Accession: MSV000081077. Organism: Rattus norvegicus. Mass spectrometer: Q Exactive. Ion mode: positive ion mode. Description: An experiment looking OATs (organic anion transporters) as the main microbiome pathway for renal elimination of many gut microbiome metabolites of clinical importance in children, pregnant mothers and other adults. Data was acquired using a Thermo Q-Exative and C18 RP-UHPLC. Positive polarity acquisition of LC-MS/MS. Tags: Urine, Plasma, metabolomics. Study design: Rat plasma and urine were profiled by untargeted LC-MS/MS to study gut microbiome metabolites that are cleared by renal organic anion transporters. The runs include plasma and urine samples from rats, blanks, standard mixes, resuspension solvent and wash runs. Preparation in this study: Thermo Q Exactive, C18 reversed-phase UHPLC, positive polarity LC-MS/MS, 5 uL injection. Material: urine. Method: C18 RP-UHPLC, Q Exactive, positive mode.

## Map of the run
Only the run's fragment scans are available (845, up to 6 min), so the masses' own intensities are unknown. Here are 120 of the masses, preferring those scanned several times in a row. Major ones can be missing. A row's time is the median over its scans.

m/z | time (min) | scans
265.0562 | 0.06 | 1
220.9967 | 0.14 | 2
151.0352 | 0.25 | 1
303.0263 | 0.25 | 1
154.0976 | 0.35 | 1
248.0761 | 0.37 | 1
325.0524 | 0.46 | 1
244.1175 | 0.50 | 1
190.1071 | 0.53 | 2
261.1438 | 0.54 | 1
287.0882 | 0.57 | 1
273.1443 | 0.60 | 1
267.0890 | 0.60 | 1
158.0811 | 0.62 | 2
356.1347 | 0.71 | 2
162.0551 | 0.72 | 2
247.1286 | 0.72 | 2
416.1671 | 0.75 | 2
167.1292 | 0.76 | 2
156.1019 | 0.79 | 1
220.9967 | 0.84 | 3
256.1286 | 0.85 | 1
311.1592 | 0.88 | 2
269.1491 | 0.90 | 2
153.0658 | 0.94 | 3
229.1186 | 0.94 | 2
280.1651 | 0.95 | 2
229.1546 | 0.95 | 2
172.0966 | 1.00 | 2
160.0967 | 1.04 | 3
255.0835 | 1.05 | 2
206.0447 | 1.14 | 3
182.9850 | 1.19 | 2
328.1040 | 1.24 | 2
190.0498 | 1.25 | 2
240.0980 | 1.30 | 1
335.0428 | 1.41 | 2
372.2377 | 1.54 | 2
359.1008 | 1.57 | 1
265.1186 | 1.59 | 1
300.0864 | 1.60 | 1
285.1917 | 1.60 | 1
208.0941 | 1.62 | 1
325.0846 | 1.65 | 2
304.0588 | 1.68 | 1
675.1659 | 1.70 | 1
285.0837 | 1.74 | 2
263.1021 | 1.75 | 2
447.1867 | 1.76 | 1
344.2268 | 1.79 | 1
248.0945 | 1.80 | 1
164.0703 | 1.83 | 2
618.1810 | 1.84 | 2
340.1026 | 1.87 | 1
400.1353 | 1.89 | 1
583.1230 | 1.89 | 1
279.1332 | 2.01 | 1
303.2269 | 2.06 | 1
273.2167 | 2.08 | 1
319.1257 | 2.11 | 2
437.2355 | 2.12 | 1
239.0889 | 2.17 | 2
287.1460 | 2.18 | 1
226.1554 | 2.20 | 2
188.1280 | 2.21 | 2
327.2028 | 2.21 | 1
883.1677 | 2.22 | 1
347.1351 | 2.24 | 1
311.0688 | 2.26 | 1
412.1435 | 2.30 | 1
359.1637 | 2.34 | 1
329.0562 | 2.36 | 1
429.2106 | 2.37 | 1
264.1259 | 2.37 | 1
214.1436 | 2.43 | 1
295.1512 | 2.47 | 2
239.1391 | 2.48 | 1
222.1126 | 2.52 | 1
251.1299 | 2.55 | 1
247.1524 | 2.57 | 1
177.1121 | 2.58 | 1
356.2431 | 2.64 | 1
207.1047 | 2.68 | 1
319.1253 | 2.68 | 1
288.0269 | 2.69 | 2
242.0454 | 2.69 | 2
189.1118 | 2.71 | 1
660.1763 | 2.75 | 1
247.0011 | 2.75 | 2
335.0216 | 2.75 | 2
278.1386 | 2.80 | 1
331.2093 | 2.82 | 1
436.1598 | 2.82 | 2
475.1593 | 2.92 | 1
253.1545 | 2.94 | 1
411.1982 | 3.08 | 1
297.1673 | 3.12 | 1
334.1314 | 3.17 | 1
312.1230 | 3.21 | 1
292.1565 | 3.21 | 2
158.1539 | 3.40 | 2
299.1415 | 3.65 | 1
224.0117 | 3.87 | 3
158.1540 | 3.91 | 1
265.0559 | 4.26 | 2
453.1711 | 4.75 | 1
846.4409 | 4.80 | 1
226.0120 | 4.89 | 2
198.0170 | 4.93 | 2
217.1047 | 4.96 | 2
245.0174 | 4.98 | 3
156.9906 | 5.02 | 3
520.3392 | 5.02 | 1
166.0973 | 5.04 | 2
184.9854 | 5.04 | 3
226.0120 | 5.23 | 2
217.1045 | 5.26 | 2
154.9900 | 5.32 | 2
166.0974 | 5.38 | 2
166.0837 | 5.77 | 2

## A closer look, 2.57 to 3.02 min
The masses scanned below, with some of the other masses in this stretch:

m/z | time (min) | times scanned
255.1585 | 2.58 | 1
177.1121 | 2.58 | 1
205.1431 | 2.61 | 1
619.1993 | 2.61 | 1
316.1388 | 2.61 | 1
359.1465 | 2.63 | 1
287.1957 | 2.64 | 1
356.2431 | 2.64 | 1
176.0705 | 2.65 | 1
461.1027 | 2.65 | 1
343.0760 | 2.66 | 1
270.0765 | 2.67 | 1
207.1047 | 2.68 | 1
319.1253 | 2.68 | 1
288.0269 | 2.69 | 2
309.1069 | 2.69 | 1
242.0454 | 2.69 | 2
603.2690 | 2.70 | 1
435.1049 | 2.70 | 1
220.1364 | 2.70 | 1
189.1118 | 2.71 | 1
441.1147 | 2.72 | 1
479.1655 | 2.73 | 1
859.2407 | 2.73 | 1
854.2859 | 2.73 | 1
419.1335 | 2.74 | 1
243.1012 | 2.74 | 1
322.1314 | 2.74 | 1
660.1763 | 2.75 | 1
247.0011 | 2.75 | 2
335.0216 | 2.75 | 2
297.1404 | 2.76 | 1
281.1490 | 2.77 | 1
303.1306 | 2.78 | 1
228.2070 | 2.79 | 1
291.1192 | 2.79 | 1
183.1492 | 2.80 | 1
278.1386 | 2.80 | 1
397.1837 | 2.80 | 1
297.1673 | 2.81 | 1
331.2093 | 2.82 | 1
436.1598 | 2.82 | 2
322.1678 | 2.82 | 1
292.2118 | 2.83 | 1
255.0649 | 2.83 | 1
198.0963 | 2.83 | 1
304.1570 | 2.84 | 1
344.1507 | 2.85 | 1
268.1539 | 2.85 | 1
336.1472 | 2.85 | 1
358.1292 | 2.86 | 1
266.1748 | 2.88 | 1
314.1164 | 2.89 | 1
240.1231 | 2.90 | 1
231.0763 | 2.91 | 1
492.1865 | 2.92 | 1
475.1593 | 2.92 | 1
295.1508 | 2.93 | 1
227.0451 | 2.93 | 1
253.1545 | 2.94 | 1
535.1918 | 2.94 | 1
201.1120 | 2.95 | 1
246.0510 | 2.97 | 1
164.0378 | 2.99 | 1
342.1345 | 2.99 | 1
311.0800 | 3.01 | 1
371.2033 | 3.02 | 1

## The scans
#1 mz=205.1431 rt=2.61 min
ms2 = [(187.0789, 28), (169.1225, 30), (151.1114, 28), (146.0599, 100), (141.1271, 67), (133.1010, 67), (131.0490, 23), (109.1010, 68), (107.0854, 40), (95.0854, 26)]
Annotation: Neutral losses: 2 H2O to 169.1225, 3 H2O to 151.1114, CH2O2 + H2O to 141.1271. Fragments: 141.1271 C9H17O+, 109.1010 C8H13+. Ion C10H21O4+, likely [M+H]+ of C10H20O4; structure open.

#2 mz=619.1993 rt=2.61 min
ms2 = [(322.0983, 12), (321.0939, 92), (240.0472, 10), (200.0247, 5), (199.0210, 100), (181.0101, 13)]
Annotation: Composition C28H36NaO14+; not identified further.

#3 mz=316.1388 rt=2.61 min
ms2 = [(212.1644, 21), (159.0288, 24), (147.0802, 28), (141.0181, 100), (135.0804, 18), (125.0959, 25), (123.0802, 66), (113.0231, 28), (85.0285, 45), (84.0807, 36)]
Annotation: Composition C14H22NO7+; not identified further.

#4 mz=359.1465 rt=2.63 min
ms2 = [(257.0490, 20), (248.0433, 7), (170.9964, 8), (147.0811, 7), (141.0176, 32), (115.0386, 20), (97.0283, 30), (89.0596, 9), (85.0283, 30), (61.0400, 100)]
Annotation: Small ions: 115.0386 C5H7O3+, 97.0283 C5H5O2+, 89.0596 C4H9O2+, 85.0283 C4H5O2+. Formula: undetermined. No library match.

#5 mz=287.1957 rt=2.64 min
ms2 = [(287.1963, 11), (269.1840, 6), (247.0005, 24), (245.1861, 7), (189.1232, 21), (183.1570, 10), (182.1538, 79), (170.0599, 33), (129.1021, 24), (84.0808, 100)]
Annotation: Ion C14H27N2O4+, likely [M+H]+ of C14H26N2O4; structure open.
Chance of each structure for C14H26N2O4 [M+H]+: 0.17 CCCCCC(=O)NCCCCC(NC(C)=O)C(=O)O (in silico); 0.83 something else

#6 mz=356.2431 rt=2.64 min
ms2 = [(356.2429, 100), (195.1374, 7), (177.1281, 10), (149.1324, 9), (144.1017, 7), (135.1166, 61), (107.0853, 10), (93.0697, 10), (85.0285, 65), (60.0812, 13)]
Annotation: Assigned ions: 135.1166 C10H15+, 93.0697 C7H9+, 85.0285 C4H5O2+, 60.0812 C3H10N+. acylcarnitine; CAR 12:2;O; C19H33NO5; [M+H]+.

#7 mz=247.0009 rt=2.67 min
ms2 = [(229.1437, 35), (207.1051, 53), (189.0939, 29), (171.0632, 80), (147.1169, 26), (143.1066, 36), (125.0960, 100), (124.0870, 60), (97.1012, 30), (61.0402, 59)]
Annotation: Formula: undetermined. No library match.

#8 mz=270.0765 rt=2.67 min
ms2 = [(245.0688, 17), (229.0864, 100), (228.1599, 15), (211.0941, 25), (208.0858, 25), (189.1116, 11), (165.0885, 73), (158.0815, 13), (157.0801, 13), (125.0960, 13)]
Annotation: Formula: undetermined. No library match.

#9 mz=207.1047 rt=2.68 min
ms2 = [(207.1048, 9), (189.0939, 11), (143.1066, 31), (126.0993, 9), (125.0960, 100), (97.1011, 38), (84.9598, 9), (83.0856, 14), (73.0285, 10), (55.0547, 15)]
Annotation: Fragments: 125.0960 C8H13O+, 97.1011 C7H13+. Composition C9H19O3S+; not identified further.

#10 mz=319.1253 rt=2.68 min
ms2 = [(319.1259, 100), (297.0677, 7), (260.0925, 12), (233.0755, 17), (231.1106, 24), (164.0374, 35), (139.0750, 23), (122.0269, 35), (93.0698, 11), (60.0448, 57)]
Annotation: Small ions: 93.0698 C7H9+, 60.0448 C2H6NO+. Formula: undetermined. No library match.

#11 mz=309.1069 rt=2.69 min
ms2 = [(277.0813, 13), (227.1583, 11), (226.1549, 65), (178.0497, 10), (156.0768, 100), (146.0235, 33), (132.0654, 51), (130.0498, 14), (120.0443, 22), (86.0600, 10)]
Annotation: Neutral losses: CH4O to 277.0813. Small ions: 156.0768 C6H10N3O2+, 132.0654 C5H10NO3+, 130.0498 C5H8NO3+, 86.0600 C4H8NO+. Formula: undetermined. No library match.

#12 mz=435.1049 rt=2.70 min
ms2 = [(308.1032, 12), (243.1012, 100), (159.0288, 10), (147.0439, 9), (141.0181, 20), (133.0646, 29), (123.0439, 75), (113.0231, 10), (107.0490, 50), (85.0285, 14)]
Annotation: Small ions: 159.0288 C6H7O5+, 123.0439 C7H7O2+, 113.0231 C5H5O3+, 107.0490 C7H7O+, 85.0285 C4H5O2+. Tentative formulas, best first: C22H20NaO8+, score 0.42. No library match.

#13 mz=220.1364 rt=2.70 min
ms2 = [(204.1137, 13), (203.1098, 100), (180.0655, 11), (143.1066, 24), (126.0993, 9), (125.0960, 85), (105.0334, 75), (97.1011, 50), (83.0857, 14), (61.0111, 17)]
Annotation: Fragments: 203.1098 C10H19O2S+, 143.1066 C8H15O2+, 125.0960 C8H13O+, 97.1011 C7H13+. Composition C10H22NO2S+; not identified further.

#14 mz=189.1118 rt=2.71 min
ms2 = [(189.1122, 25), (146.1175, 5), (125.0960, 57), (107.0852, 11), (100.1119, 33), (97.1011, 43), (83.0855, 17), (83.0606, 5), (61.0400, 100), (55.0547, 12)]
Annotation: Neutral losses: CH2O2 + H2O to 125.0960. Fragments: 125.0960 C8H13O+, 97.1011 C7H13+, 83.0855 C6H11+, 55.0547 C4H7+. Ion C9H17O4+, likely [M+H]+ of C9H16O4; structure open.

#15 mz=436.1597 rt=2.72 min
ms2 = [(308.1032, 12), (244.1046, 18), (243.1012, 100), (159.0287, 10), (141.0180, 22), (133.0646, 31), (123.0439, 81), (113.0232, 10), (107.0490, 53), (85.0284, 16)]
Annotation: Fragments: 243.1012 C15H15O3+, 141.0180 C6H5O4+, 133.0646 C9H9O+, 123.0439 C7H7O2+, 107.0490 C7H7O+, 85.0284 C4H5O2+. Ion C21H26NO9+, likely [M+NH4]+ of C21H22O9; structure open.
Chance of each structure for C21H22O9 [M+NH4]+: 0.27 Equol 7-O-glucuronide, O=C(O)C1OC(Oc2ccc3c(c2)OCC(c2ccc(O)cc2)C3)C(O)C(O)C1O; 0.09 Equol 4'-O-glucuronide, O=C(O)C1OC(Oc2ccc(C3COc4cc(O)ccc4C3)cc2)C(O)C(O)C1O; 0.64 something else

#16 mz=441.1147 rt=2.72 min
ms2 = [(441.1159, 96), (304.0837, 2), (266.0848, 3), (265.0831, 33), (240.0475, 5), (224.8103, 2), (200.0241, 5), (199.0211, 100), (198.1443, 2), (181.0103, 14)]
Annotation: Assigned product ions: 265.0831 C15H14NaO3+, 199.0211 C6H8NaO6+, 181.0103 C6H6NaO5+. Ion C21H22NaO9+, likely [M+Na]+ of C21H22O9; structure open.
Chance of each structure for C21H22O9 [M+Na]+: 0.12 Equol 4'-O-glucuronide, O=C(O)C1OC(Oc2ccc(C3COc4cc(O)ccc4C3)cc2)C(O)C(O)C1O; 0.10 Equol 7-O-glucuronide, O=C(O)C1OC(Oc2ccc3c(c2)OCC(c2ccc(O)cc2)C3)C(O)C(O)C1O; 0.78 something else

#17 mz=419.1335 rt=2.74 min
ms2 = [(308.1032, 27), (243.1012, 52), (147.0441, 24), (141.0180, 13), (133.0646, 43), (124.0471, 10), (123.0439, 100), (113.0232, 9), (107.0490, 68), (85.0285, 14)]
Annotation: Appears at about the same time as scan 15, and together they fit one molecule, C21H22O9, as [M+NH4]+ there and [M+H]+ here. So this ion is probably C21H23O9+.
Chance of each structure for C21H22O9 [M+H]+: 0.48 Equol 7-O-glucuronide, O=C(O)C1OC(Oc2ccc3c(c2)OCC(c2ccc(O)cc2)C3)C(O)C(O)C1O; 0.11 Equol 4'-O-glucuronide, O=C(O)C1OC(Oc2ccc(C3COc4cc(O)ccc4C3)cc2)C(O)C(O)C1O; 0.41 something else

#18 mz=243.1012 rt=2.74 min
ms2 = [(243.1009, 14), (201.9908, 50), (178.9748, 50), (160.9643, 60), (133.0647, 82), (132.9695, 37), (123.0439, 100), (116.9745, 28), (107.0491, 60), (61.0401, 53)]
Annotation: Assigned ions: 133.0647 C9H9O+, 123.0439 C7H7O2+, 107.0491 C7H7O+. Ion C15H15O3+, likely [M+H]+ of C15H14O3; structure open. Much of the strong signal is not assigned to this ion.

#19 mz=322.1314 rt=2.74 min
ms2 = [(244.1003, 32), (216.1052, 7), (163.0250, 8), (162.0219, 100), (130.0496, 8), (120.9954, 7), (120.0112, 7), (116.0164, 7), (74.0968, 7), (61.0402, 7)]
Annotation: Assigned ions: 244.1003 C11H18NO3S+, 216.1052 C10H18NO2S+, 162.0219 C5H8NO3S+, 130.0496 C5H8NO3+, 120.9954 C3H5O3S+, 74.0968 C4H12N+. Ion formula probably C13H24NO6S+.

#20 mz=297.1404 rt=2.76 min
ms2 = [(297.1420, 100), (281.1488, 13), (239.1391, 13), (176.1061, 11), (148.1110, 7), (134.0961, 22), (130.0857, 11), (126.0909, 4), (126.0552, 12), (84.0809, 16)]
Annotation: Small ions: 134.0961 C9H12N+, 126.0552 C6H8NO2+, 84.0809 C5H10N+. Formula: undetermined. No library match.

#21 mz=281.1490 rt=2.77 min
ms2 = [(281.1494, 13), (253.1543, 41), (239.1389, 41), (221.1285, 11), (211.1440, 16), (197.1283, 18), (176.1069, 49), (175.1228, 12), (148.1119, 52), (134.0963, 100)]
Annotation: Peaks explained: 148.1119 C10H14N+, 134.0963 C9H12N+. Composition C14H21N2O4+; not identified further.

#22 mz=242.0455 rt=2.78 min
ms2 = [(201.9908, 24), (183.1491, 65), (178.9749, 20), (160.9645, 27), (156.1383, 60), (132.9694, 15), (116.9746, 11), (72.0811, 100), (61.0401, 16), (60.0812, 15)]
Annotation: Reads as inorganic or metal-containing ion. This scan alone may not settle the call.

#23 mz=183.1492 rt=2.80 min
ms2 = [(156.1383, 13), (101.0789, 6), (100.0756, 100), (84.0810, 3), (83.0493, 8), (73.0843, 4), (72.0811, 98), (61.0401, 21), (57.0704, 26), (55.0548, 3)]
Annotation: Fragments: 100.0756 C5H10NO+, 72.0811 C4H10N+, 57.0704 C4H9+. Composition C10H19N2O+; not identified further.

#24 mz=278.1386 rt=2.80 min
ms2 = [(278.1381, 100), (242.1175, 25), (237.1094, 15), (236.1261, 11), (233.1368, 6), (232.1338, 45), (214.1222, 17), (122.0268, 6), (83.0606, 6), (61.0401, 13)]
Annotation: Composition C15H20NO4+; not identified further.

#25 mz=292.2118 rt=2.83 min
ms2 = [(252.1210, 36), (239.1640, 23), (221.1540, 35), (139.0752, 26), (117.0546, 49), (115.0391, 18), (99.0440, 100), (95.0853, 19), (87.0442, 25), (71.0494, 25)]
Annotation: Assigned ions: 221.1540 C14H21O2+, 117.0546 C5H9O3+, 99.0440 C5H7O2+. A weak lead: FA 14:1;O3, C14H26O5, [M+NH4]+.

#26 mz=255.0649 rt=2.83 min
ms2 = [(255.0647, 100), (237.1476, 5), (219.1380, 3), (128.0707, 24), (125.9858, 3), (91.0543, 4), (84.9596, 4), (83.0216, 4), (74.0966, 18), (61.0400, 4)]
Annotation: Small ions: 128.0707 C6H10NO2+, 91.0543 C7H7+, 74.0966 C4H12N+. Formula: undetermined. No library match.

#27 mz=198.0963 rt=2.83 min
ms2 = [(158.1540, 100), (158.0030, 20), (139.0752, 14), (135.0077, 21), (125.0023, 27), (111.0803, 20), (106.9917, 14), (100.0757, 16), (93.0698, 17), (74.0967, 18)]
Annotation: Small ions: 111.0803 C7H11O+, 100.0757 C5H10NO+, 93.0698 C7H9+, 74.0967 C4H12N+. Formula: undetermined. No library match.

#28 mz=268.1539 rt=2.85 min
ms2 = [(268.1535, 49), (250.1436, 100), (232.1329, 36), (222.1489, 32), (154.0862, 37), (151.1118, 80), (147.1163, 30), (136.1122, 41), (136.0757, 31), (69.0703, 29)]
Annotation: Fragment formulas: 250.1436 C14H20NO3+, 154.0862 C8H12NO2+, 151.1118 C10H15O+, 136.1122 C9H14N+. Ion C14H22NO4+, likely [M+H]+ of C14H21NO4; structure open.
Chance of each structure for C14H21NO4 [M+H]+: 0.18 CCC=CCC1C(=O)CCC1CC(=O)NCC(=O)O (in silico); 0.82 something else

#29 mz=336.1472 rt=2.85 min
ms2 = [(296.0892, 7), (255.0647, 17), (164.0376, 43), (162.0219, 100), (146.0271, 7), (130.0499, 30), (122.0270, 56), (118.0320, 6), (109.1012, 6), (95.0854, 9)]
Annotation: Assigned ions: 164.0376 C5H10NO3S+, 162.0219 C5H8NO3S+, 130.0499 C5H8NO3+, 122.0270 C3H8NO2S+. Ion C14H26NO6S+, likely [M+H]+ of C14H25NO6S; structure open. Likely class: Carboxylic acids and derivatives.
Chance of each structure for C14H25NO6S [M+H]+: 0.29 CCCCCC(O)C(CC(=O)O)SCC(NC(C)=O)C(=O)O; 0.71 something else

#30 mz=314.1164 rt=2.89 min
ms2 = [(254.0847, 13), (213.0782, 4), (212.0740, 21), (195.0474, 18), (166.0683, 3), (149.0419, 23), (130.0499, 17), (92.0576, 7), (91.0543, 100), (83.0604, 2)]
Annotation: Tentative formulas, best first: C13H20N3O4S+, score 0.69. If right, neutral C13H19N3O4S, [M+H]+. Assuming C13H20N3O4S+: assigned product ions: 149.0419 C9H9S+, 91.0543 C7H7+. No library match.

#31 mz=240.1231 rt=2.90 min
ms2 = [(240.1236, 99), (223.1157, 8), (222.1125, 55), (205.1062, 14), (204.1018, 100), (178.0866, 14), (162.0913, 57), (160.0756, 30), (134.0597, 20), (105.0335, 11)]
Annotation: Fragment formulas: 204.1018 C12H14NO2+, 162.0913 C10H12NO+. Ion C12H18NO4+, likely [M+H]+ of C12H17NO4; structure open.

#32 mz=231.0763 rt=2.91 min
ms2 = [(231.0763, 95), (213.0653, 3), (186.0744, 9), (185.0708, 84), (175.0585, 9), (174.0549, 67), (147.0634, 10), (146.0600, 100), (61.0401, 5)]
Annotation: Peaks explained: 185.0708 C11H9N2O+, 174.0549 C10H8NO2+, 146.0600 C9H8NO+. Ion C12H11N2O3+, likely [M+H]+ of C12H10N2O3; structure open.
Chance of each structure for C12H10N2O3 [M+H]+: 0.45 2-(quinoline-2-carbonylamino)acetic acid, O=C(O)CNC(=O)c1ccc2ccccc2n1; 0.08 2-(isoquinoline-1-carbonylamino)acetic acid, O=C(O)CNC(=O)c1nccc2ccccc12 (in silico); 0.47 something else

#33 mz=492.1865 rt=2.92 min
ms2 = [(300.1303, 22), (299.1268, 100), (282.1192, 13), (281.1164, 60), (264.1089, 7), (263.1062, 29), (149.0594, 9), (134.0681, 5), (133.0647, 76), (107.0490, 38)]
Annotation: Assigned ions: 299.1268 C18H19O4+, 281.1164 C18H17O3+, 133.0647 C9H9O+. [M+NH4]+ of C24H26O10; a weak lead is Enterolactone 3''-glucuronide, O=C1OCC(Cc2cccc(OC3OC(C(=O)O)C(O)C(O)C3O)c2)C1Cc1cccc(O)c1 or something close to it.
Chance of each structure for C24H26O10 [M+NH4]+: 0.26 Enterolactone 3''-glucuronide, O=C1OCC(Cc2cccc(OC3OC(C(=O)O)C(O)C(O)C3O)c2)C1Cc1cccc(O)c1; 0.24 Enterolactone 3'-glucuronide, O=C1OCC(Cc2cccc(O)c2)C1Cc1cccc(OC2OC(C(=O)O)C(O)C(O)C2O)c1; 0.50 something else

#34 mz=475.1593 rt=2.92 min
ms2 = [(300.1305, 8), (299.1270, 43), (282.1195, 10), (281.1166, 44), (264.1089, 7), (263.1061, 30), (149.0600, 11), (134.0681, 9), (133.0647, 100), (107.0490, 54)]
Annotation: Elutes with scan 33, and together they fit one molecule, C24H26O10, as [M+NH4]+ there and [M+H]+ here. That would make the ion C24H27O10+.
Chance of each structure for C24H26O10 [M+H]+: 0.36 Enterolactone 3''-glucuronide, O=C1OCC(Cc2cccc(OC3OC(C(=O)O)C(O)C(O)C3O)c2)C1Cc1cccc(O)c1; 0.32 Enterolactone 3'-glucuronide, O=C1OCC(Cc2cccc(O)c2)C1Cc1cccc(OC2OC(C(=O)O)C(O)C(O)C2O)c1; 0.32 something else

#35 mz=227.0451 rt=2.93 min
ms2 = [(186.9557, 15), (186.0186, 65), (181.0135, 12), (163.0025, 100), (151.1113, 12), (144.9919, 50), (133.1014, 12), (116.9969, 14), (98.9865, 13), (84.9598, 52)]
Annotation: Formula: undetermined. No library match.

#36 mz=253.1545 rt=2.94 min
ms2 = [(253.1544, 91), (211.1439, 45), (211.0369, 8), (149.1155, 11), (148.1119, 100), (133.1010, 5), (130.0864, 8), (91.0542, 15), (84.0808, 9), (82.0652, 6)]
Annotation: Fragment formulas: 211.1439 C11H19N2O2+, 148.1119 C10H14N+, 91.0542 C7H7+, 84.0808 C5H10N+. Ion formula probably C13H21N2O3+.

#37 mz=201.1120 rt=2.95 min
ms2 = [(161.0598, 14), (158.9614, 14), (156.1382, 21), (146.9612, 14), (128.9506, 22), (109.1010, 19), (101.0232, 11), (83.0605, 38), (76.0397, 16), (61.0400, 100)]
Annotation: Ion formula probably C10H17O4+. This spectrum alone may not be enough to confirm it. Much of the strong signal is not assigned to this ion.

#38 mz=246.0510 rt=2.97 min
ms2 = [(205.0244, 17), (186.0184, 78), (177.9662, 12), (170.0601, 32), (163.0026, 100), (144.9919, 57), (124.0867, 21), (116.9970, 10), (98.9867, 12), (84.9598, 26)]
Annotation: Formula: undetermined. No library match.

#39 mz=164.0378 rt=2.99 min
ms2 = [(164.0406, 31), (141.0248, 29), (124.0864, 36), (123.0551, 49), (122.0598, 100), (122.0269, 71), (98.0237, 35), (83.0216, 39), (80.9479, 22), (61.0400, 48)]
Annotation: Neutral losses: C2H2O to 122.0269. Peaks explained: 122.0269 C3H8NO2S+, 98.0237 C4H4NO2+. Ion C5H10NO3S+, likely [M+H]+ of C5H9NO3S; structure open. Much of the strong signal is not assigned to this ion.

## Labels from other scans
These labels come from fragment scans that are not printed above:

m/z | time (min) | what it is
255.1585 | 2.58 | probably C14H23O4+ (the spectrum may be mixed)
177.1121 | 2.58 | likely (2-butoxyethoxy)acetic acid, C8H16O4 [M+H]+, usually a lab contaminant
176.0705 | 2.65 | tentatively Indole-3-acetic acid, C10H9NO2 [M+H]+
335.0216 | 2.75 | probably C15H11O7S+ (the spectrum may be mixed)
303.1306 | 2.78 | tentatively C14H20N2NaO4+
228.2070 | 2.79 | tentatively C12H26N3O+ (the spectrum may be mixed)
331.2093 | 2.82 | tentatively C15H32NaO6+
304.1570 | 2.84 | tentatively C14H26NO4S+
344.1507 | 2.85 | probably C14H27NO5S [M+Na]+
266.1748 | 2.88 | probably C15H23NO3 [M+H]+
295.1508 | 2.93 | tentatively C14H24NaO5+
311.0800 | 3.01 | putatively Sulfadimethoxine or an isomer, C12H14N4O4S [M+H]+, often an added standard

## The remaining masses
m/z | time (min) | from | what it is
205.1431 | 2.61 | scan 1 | probably C10H20O4 [M+H]+
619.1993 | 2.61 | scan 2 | C28H36NaO14+
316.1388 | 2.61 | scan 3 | C14H22NO7+
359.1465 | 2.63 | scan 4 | unassigned
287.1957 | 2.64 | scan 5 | probably C14H26N2O4 [M+H]+
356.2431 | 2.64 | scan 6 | CAR 12:2;O, C19H33NO5 [M+H]+
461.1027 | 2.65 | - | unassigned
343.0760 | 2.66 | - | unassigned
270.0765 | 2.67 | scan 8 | unassigned
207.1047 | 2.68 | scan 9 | C9H19O3S+
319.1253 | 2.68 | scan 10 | unassigned
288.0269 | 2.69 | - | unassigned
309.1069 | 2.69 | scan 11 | unassigned
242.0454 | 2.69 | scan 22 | probably an inorganic or metal-containing ion
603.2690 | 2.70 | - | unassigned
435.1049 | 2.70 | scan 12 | unassigned
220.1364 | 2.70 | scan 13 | C10H22NO2S+
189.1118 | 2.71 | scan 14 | probably C9H16O4 [M+H]+
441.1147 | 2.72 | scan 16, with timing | probably [M+Na]+ of the molecule that gives 419.1335 (C21H22O9)
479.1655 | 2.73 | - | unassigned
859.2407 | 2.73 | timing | probably [2M+Na]+ of the molecule that gives 419.1335 (C21H22O9)
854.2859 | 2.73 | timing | probably [2M+NH4]+ of the molecule that gives 419.1335 (C21H22O9)
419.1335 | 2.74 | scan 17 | probably C21H22O9 [M+H]+
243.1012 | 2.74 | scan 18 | probably C15H14O3 [M+H]+ (the spectrum may be mixed)
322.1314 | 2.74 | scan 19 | tentatively C13H24NO6S+
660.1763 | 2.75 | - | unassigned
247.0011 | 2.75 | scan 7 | unassigned
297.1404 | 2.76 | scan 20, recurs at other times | unassigned (perhaps background, or a peak's tail)
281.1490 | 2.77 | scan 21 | C14H21N2O4+
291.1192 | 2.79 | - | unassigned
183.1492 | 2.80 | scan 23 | C10H19N2O+
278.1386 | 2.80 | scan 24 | C15H20NO4+
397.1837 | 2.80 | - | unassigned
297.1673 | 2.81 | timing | probably [M+Na]+ of the molecule that gives 292.2118 (tentatively FA 14:1;O3)
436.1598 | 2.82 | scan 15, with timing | probably [M+NH4]+ of the molecule that gives 419.1335 (C21H22O9)
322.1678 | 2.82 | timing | probably [M+H]+ of the molecule that gives 344.1507 (C14H27NO5S)
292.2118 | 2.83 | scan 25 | tentatively FA 14:1;O3, C14H26O5 [M+NH4]+
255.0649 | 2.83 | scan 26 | unassigned
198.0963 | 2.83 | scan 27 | unassigned
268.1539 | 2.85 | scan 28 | probably C14H21NO4 [M+H]+
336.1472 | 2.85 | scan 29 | probably C14H25NO6S [M+H]+
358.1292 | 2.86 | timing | probably [M+Na]+ of the molecule that gives 336.1472 (C14H25NO6S)
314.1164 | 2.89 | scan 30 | unassigned
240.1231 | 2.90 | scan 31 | probably C12H17NO4 [M+H]+
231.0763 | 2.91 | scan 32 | probably C12H10N2O3 [M+H]+
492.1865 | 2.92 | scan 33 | tentatively Enterolactone 3''-glucuronide or an isomer, C24H26O10 [M+NH4]+
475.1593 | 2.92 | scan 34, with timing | probably [M+H]+ of the molecule that gives 492.1865 (tentatively Enterolactone 3''-glucuronide or an isomer)
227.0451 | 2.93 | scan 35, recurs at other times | unassigned (perhaps background, or a peak's tail)
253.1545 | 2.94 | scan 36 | tentatively C13H21N2O3+
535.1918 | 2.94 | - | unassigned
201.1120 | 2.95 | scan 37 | tentatively C10H17O4+ (the spectrum may be mixed)
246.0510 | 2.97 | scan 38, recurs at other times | unassigned (perhaps background, or a peak's tail)
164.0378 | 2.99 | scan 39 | probably C5H9NO3S [M+H]+ (the spectrum may be mixed)
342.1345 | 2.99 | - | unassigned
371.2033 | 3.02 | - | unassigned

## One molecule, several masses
- At 2.74 min, 5 masses probably come from one molecule, C21H22O9: 419.1335 [M+H]+, 441.1147 [M+Na]+, 436.1598 [M+NH4]+, 859.2407 [2M+Na]+ and 854.2859 [2M+NH4]+.
- At 2.83 min, 2 masses probably come from one molecule, tentatively FA 14:1;O3 (C14H26O5): 292.2118 [M+NH4]+ and 297.1673 [M+Na]+.
- At 2.85 min, 2 masses probably come from one molecule, C14H27NO5S: 344.1507 [M+Na]+ and 322.1678 [M+H]+.
- At 2.85 min, 2 masses probably come from one molecule, C14H25NO6S: 336.1472 [M+H]+ and 358.1292 [M+Na]+.
- At 2.92 min, 2 masses probably come from one molecule, tentatively Enterolactone 3''-glucuronide or an isomer (C24H26O10): 492.1865 [M+NH4]+ and 475.1593 [M+H]+.